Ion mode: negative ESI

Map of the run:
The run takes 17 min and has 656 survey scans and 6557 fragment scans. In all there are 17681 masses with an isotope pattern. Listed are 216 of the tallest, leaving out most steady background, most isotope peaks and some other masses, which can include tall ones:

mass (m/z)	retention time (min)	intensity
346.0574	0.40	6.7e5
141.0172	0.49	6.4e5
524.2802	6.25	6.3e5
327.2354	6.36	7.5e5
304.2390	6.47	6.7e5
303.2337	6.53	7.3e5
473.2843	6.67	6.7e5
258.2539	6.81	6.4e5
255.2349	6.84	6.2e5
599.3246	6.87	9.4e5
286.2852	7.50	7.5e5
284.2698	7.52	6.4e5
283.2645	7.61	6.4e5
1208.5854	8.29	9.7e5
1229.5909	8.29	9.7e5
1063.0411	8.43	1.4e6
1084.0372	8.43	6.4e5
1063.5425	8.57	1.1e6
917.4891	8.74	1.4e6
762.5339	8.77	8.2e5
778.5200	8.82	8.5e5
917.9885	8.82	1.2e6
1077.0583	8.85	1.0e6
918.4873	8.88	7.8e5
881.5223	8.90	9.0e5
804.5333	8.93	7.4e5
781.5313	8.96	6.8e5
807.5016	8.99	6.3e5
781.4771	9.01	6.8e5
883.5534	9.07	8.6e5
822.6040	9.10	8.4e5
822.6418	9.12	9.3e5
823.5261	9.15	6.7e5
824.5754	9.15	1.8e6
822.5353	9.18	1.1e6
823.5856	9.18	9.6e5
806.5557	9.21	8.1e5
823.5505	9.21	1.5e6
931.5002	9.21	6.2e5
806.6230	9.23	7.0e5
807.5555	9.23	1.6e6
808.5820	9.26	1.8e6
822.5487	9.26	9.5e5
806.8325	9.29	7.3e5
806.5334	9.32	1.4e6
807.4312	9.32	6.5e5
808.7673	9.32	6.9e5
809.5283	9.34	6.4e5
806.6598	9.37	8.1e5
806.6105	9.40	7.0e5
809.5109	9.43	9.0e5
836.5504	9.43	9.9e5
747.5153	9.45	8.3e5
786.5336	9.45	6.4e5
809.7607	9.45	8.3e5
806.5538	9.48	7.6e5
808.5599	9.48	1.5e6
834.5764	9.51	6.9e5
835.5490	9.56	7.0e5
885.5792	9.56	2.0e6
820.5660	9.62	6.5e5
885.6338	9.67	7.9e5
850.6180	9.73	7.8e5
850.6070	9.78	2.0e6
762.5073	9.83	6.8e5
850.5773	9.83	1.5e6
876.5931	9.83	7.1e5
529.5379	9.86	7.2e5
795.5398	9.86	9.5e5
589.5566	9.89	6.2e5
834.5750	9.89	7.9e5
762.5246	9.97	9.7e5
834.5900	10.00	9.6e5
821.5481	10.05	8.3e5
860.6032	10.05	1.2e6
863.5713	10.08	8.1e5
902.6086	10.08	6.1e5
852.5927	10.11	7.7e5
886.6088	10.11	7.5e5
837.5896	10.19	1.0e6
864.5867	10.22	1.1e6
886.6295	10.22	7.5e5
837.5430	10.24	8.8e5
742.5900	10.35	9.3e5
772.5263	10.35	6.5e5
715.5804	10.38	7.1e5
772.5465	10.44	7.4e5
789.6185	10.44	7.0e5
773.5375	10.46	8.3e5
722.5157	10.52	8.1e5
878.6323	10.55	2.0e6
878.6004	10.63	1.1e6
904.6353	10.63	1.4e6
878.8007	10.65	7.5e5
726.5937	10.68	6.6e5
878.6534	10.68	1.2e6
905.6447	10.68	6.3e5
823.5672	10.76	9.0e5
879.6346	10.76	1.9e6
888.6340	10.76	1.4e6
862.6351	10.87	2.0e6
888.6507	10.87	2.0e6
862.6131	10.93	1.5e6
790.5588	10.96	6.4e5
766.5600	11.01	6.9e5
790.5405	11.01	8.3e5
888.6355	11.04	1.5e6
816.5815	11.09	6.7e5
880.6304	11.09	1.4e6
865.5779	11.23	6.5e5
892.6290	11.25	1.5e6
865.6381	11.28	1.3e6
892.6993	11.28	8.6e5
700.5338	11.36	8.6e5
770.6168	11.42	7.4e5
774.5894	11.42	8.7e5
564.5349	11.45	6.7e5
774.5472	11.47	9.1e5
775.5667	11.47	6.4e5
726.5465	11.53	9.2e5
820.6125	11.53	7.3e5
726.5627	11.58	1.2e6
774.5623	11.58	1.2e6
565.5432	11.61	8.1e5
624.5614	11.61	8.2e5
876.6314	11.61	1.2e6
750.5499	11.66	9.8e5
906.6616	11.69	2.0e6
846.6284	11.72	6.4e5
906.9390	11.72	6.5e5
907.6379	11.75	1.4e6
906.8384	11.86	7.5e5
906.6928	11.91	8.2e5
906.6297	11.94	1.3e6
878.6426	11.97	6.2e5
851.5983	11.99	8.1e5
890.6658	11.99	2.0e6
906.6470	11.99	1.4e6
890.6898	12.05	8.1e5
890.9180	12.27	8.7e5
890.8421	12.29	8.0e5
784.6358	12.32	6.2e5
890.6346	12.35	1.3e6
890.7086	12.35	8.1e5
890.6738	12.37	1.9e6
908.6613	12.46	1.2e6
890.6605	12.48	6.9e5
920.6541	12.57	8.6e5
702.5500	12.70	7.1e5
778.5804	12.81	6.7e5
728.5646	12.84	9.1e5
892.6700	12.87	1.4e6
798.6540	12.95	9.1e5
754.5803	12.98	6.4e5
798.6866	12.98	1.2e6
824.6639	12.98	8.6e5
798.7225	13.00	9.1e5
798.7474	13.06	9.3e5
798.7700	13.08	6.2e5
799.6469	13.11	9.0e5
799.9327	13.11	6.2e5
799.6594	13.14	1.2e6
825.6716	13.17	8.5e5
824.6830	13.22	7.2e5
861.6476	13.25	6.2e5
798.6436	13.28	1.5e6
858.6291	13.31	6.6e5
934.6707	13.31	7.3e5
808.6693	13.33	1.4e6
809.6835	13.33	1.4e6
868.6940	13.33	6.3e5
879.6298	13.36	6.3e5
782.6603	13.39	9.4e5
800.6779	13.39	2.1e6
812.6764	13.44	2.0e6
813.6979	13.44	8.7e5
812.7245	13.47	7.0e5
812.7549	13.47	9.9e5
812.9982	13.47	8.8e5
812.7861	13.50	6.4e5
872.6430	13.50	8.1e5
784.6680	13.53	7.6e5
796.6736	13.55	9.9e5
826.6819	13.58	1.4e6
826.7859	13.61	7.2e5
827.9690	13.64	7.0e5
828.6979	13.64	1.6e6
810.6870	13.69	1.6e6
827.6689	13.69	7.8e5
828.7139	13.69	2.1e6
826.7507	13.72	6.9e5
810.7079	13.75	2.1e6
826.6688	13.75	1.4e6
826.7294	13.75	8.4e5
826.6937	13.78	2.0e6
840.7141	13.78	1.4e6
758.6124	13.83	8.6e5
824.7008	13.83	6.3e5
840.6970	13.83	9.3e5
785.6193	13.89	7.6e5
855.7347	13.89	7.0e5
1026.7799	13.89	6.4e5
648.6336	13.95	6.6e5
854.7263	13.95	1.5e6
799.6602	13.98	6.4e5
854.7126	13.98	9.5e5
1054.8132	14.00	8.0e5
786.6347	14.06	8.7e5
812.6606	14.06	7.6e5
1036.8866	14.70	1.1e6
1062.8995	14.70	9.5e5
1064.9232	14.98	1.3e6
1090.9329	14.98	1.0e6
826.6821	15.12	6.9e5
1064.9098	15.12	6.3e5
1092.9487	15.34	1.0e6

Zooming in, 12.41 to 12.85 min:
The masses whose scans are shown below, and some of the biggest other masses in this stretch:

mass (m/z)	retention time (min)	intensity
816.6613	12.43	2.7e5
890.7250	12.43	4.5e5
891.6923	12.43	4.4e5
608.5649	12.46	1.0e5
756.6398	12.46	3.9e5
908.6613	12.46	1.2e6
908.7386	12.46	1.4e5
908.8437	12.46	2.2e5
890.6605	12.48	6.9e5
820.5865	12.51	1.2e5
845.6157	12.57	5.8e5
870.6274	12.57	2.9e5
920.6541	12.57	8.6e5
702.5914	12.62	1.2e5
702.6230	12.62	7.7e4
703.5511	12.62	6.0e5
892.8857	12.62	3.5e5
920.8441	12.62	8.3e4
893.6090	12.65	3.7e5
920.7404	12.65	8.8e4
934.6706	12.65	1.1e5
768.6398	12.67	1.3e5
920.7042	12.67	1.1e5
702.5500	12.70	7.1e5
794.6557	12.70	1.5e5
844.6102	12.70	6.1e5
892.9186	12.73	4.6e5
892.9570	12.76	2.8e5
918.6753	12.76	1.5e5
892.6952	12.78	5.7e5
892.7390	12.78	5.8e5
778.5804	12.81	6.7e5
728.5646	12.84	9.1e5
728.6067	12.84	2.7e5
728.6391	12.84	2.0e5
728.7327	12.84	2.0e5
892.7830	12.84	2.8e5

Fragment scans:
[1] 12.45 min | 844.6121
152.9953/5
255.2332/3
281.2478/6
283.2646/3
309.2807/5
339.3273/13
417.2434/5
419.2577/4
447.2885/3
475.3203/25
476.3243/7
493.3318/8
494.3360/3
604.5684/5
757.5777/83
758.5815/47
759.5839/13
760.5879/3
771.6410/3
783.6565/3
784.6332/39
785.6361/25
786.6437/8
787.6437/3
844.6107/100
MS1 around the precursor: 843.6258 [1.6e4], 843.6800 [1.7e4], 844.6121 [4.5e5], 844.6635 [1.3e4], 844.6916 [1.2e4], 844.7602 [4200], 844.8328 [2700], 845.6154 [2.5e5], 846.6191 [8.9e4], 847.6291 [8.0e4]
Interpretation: Peaks explained: 493.3318 C25H50O7P-, 475.3203 C25H48O6P-, 339.3273 C22H43O2-. Ion C46H87NO10P-, likely [M-H]- of C46H88NO10P; structure open.

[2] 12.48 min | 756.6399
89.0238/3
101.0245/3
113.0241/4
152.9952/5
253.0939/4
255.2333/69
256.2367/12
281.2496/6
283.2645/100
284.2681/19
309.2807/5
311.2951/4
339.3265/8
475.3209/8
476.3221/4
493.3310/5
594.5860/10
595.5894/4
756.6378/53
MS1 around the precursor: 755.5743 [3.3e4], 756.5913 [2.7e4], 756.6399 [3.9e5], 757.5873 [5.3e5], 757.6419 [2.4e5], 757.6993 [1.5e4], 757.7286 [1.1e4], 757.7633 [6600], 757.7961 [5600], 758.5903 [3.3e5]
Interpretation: Peaks explained: 594.5860 C38H76NO3-, 339.3265 C22H43O2-, 283.2645 C18H35O2-, 255.2333 C16H31O2-. Ion C44H86NO8-, likely [M-H]- of C44H87NO8; structure open. Confidence 0.86.

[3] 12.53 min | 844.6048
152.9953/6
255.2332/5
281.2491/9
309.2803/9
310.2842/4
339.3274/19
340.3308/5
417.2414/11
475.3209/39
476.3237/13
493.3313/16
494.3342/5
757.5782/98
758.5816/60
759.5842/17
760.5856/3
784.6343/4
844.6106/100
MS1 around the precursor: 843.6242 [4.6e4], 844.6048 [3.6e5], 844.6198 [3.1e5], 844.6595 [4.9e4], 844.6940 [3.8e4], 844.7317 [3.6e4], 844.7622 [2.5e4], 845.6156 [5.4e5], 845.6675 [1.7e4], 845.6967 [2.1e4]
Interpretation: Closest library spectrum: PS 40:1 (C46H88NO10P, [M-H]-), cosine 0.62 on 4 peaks; too weak to name it. The spectrum may be mixed.

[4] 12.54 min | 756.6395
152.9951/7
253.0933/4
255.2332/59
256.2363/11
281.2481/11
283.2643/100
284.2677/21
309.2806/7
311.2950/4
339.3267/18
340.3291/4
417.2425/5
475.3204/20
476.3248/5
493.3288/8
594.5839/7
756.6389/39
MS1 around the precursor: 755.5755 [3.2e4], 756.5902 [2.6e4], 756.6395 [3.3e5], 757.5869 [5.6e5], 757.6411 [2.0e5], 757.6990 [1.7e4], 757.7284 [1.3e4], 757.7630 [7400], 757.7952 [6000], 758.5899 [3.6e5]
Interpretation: Assigned product ions: 594.5839 C38H76NO3-, 339.3267 C22H43O2-, 309.2806 C20H37O2-, 283.2643 C18H35O2-, 281.2481 C18H33O2-, 255.2332 C16H31O2-. Ion C44H86NO8-, likely [M-H]- of C44H87NO8; structure open. Confidence 0.86.

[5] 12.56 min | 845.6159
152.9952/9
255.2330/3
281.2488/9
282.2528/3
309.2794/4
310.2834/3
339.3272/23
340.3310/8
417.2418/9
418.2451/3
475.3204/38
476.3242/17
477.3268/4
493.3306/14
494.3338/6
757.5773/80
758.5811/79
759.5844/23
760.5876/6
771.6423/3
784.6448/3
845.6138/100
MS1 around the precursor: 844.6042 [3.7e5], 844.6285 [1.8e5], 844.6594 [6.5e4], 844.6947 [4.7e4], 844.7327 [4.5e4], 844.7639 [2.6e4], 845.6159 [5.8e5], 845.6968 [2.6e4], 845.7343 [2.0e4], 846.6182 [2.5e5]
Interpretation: Probably PS 40:1, C46H88NO10P, as [M-H]-. The selected precursor is its M+1 isotope peak. Confidence 0.83.

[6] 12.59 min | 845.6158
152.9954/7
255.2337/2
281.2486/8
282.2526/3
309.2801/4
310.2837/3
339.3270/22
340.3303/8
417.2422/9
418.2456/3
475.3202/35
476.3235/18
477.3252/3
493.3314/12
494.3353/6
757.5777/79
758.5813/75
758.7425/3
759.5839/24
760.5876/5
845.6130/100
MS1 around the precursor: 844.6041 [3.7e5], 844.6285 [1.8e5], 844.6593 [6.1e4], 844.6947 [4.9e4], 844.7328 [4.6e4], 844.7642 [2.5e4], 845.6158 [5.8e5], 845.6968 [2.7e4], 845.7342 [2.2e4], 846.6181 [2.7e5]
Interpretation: Probably PS 40:1, C46H88NO10P, as [M-H]-. The selected precursor is its M+1 isotope peak. Confidence 0.87.

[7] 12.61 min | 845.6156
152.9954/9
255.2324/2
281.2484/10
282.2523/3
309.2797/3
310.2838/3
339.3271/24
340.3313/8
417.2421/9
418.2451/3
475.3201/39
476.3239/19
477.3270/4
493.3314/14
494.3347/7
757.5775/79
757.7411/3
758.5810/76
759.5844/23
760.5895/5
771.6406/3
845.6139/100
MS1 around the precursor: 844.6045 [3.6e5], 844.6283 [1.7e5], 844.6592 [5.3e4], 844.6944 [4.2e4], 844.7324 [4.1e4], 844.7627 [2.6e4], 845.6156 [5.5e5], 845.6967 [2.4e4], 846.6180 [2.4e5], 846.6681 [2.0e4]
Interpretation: Probably PS 40:1, C46H88NO10P, as [M-H]-. The selected precursor is its M+1 isotope peak. Confidence 0.86.

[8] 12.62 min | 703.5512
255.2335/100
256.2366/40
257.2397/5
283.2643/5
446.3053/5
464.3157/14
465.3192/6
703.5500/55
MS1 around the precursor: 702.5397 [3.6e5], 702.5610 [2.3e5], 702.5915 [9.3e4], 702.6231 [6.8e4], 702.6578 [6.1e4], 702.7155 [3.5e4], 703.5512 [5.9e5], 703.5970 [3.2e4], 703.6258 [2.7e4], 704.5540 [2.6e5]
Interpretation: Probably PE O-34:1, C39H78NO7P, as [M-H]-. The selected precursor is its M+1 isotope peak. Confidence 0.85.

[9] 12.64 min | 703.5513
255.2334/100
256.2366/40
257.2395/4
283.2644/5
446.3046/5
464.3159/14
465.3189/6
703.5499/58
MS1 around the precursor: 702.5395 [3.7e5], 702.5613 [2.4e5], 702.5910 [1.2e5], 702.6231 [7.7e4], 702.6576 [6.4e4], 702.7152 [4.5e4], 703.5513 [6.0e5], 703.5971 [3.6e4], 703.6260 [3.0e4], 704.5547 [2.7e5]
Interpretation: Probably PE O-34:1, C39H78NO7P, as [M-H]-. The selected precursor is its M+1 isotope peak. Confidence 0.84.

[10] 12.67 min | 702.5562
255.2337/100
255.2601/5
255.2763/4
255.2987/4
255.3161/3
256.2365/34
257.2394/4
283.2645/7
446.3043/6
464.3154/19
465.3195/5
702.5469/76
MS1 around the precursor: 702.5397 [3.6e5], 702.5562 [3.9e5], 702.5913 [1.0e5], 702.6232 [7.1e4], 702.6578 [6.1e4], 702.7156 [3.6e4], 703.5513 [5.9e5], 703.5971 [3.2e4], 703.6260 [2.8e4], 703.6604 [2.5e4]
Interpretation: Assigned product ions: 464.3154 C23H47NO6P-, 283.2645 C18H35O2-, 255.2337 C16H31O2-. Ion C39H77NO7P-, likely [M-H]- of C39H78NO7P; structure open. Confidence 0.94.

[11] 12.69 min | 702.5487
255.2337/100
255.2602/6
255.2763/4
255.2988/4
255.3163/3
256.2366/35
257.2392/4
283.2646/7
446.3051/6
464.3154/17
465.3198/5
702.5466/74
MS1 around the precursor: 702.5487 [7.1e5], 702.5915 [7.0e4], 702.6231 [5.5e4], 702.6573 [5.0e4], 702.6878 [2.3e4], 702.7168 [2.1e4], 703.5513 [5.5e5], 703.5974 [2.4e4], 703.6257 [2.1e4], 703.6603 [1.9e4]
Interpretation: Assigned ions: 464.3154 C23H47NO6P-, 446.3051 C23H45NO5P-, 283.2646 C18H35O2-, 255.2337 C16H31O2-. Ion C39H77NO7P-, likely [M-H]- of C39H78NO7P; structure open. Confidence 0.94. Class: Glycerophospholipids.

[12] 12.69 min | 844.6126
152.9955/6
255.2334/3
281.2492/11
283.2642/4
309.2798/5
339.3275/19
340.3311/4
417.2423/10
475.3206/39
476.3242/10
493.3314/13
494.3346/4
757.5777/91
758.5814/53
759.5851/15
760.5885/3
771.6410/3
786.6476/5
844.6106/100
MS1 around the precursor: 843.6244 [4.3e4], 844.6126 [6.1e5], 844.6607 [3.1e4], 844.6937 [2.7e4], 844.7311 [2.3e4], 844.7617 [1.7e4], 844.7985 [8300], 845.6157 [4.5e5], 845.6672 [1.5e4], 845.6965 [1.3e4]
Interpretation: Fragment formulas: 493.3314 C25H50O7P-, 475.3206 C25H48O6P-, 339.3275 C22H43O2-. Lipid: PS 18:1_22:0 (C46H88NO10P, [M-H]-).

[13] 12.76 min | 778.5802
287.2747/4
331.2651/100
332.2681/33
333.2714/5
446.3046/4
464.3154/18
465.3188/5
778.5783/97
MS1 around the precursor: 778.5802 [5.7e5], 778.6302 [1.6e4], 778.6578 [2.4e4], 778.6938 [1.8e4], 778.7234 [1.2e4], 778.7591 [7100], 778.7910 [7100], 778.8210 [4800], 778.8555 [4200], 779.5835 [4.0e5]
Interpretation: Assigned ions: 464.3154 C23H47NO6P-, 446.3046 C23H45NO5P-, 331.2651 C22H35O2-. Tentatively the lipid PE O-40:5 (C45H82NO7P, [M-H]-). Confidence 0.57.

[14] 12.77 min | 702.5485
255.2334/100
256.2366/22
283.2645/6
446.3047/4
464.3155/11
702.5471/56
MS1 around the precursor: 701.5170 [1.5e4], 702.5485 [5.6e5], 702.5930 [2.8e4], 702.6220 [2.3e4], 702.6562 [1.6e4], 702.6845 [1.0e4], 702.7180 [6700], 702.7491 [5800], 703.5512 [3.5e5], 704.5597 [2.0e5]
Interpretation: Peaks explained: 464.3155 C23H47NO6P-, 255.2334 C16H31O2-. Ion C39H77NO7P-, likely [M-H]- of C39H78NO7P; structure open. Confidence 0.96. Class: Glycerophospholipids.

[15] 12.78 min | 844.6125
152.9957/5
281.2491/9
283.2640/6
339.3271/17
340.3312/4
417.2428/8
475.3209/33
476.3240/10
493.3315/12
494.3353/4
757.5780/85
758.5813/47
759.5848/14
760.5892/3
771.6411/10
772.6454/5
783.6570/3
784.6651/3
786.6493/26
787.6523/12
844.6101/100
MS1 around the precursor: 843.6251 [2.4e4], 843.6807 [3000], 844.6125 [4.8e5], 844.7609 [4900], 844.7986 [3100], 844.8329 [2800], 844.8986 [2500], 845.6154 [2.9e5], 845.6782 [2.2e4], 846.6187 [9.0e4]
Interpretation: Assigned ions: 493.3315 C25H50O7P-, 475.3209 C25H48O6P-, 339.3271 C22H43O2-, 283.2640 C18H35O2-, 281.2491 C18H33O2-, 152.9957 C3H6O5P-. Ion C46H87NO10P-, likely [M-H]- of C46H88NO10P; structure open. Confidence 0.98. Class: Glycerophospholipids.

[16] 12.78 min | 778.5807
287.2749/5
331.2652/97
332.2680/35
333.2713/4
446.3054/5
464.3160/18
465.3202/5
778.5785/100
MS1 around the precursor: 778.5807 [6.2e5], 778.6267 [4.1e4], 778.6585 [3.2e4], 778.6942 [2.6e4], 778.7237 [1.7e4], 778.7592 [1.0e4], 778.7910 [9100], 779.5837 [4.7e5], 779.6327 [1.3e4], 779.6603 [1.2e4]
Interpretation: Assigned ions: 464.3160 C23H47NO6P-, 331.2652 C22H35O2-. Tentatively the lipid PE O-40:5 (C45H82NO7P, [M-H]-). Confidence 0.57.

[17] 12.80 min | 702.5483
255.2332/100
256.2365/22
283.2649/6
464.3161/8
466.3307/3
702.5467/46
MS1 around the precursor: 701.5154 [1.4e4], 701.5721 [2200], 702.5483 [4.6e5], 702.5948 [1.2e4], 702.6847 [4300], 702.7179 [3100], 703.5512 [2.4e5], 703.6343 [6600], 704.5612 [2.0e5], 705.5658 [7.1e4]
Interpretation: Peaks explained: 464.3161 C23H47NO6P-, 255.2332 C16H31O2-. Ion C39H77NO7P-, likely [M-H]- of C39H78NO7P; structure open. Confidence 0.96. Class: Glycerophospholipids.

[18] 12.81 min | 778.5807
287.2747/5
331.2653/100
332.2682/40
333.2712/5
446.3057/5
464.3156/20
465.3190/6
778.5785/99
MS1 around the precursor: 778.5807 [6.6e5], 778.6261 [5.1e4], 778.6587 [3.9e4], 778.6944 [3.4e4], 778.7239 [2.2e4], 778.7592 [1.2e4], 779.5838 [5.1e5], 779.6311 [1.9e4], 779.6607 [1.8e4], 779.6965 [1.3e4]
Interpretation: Peaks explained: 464.3156 C23H47NO6P-, 446.3057 C23H45NO5P-, 331.2653 C22H35O2-, 287.2747 C21H35-. Tentatively the lipid PE O-40:5 (C45H82NO7P, [M-H]-). Confidence 0.57.

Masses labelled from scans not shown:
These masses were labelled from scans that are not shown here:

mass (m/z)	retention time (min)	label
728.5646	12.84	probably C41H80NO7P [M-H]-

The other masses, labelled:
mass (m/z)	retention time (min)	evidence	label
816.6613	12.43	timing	probably [M+CH3COO]- of the molecule that gives 756.6398 (C44H87NO8)
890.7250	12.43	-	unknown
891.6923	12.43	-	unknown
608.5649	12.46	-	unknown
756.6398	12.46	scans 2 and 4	probably C44H87NO8 [M-H]-
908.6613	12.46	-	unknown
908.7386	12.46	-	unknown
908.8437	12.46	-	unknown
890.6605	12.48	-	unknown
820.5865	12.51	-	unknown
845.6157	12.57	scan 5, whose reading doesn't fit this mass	unknown
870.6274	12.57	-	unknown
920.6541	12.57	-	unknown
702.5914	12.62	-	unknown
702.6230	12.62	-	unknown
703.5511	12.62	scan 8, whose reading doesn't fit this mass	unknown
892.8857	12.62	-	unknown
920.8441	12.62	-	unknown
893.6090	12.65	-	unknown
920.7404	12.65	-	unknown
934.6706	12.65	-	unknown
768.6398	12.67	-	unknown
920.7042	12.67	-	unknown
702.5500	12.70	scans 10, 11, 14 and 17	probably C39H78NO7P [M-H]-
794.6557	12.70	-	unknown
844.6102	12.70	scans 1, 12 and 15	PS 18:1_22:0, C46H88NO10P [M-H]-
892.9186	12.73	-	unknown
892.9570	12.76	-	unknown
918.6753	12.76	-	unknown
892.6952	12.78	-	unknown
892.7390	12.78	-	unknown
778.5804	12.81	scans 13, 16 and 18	tentatively PE O-40:5, C45H82NO7P [M-H]-
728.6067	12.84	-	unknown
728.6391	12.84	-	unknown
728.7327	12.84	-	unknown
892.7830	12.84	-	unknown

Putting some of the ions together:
- At 12.46 min, 2 masses probably come from one molecule, C44H87NO8: 756.6398 [M-H]- and 816.6613 [M+CH3COO]-.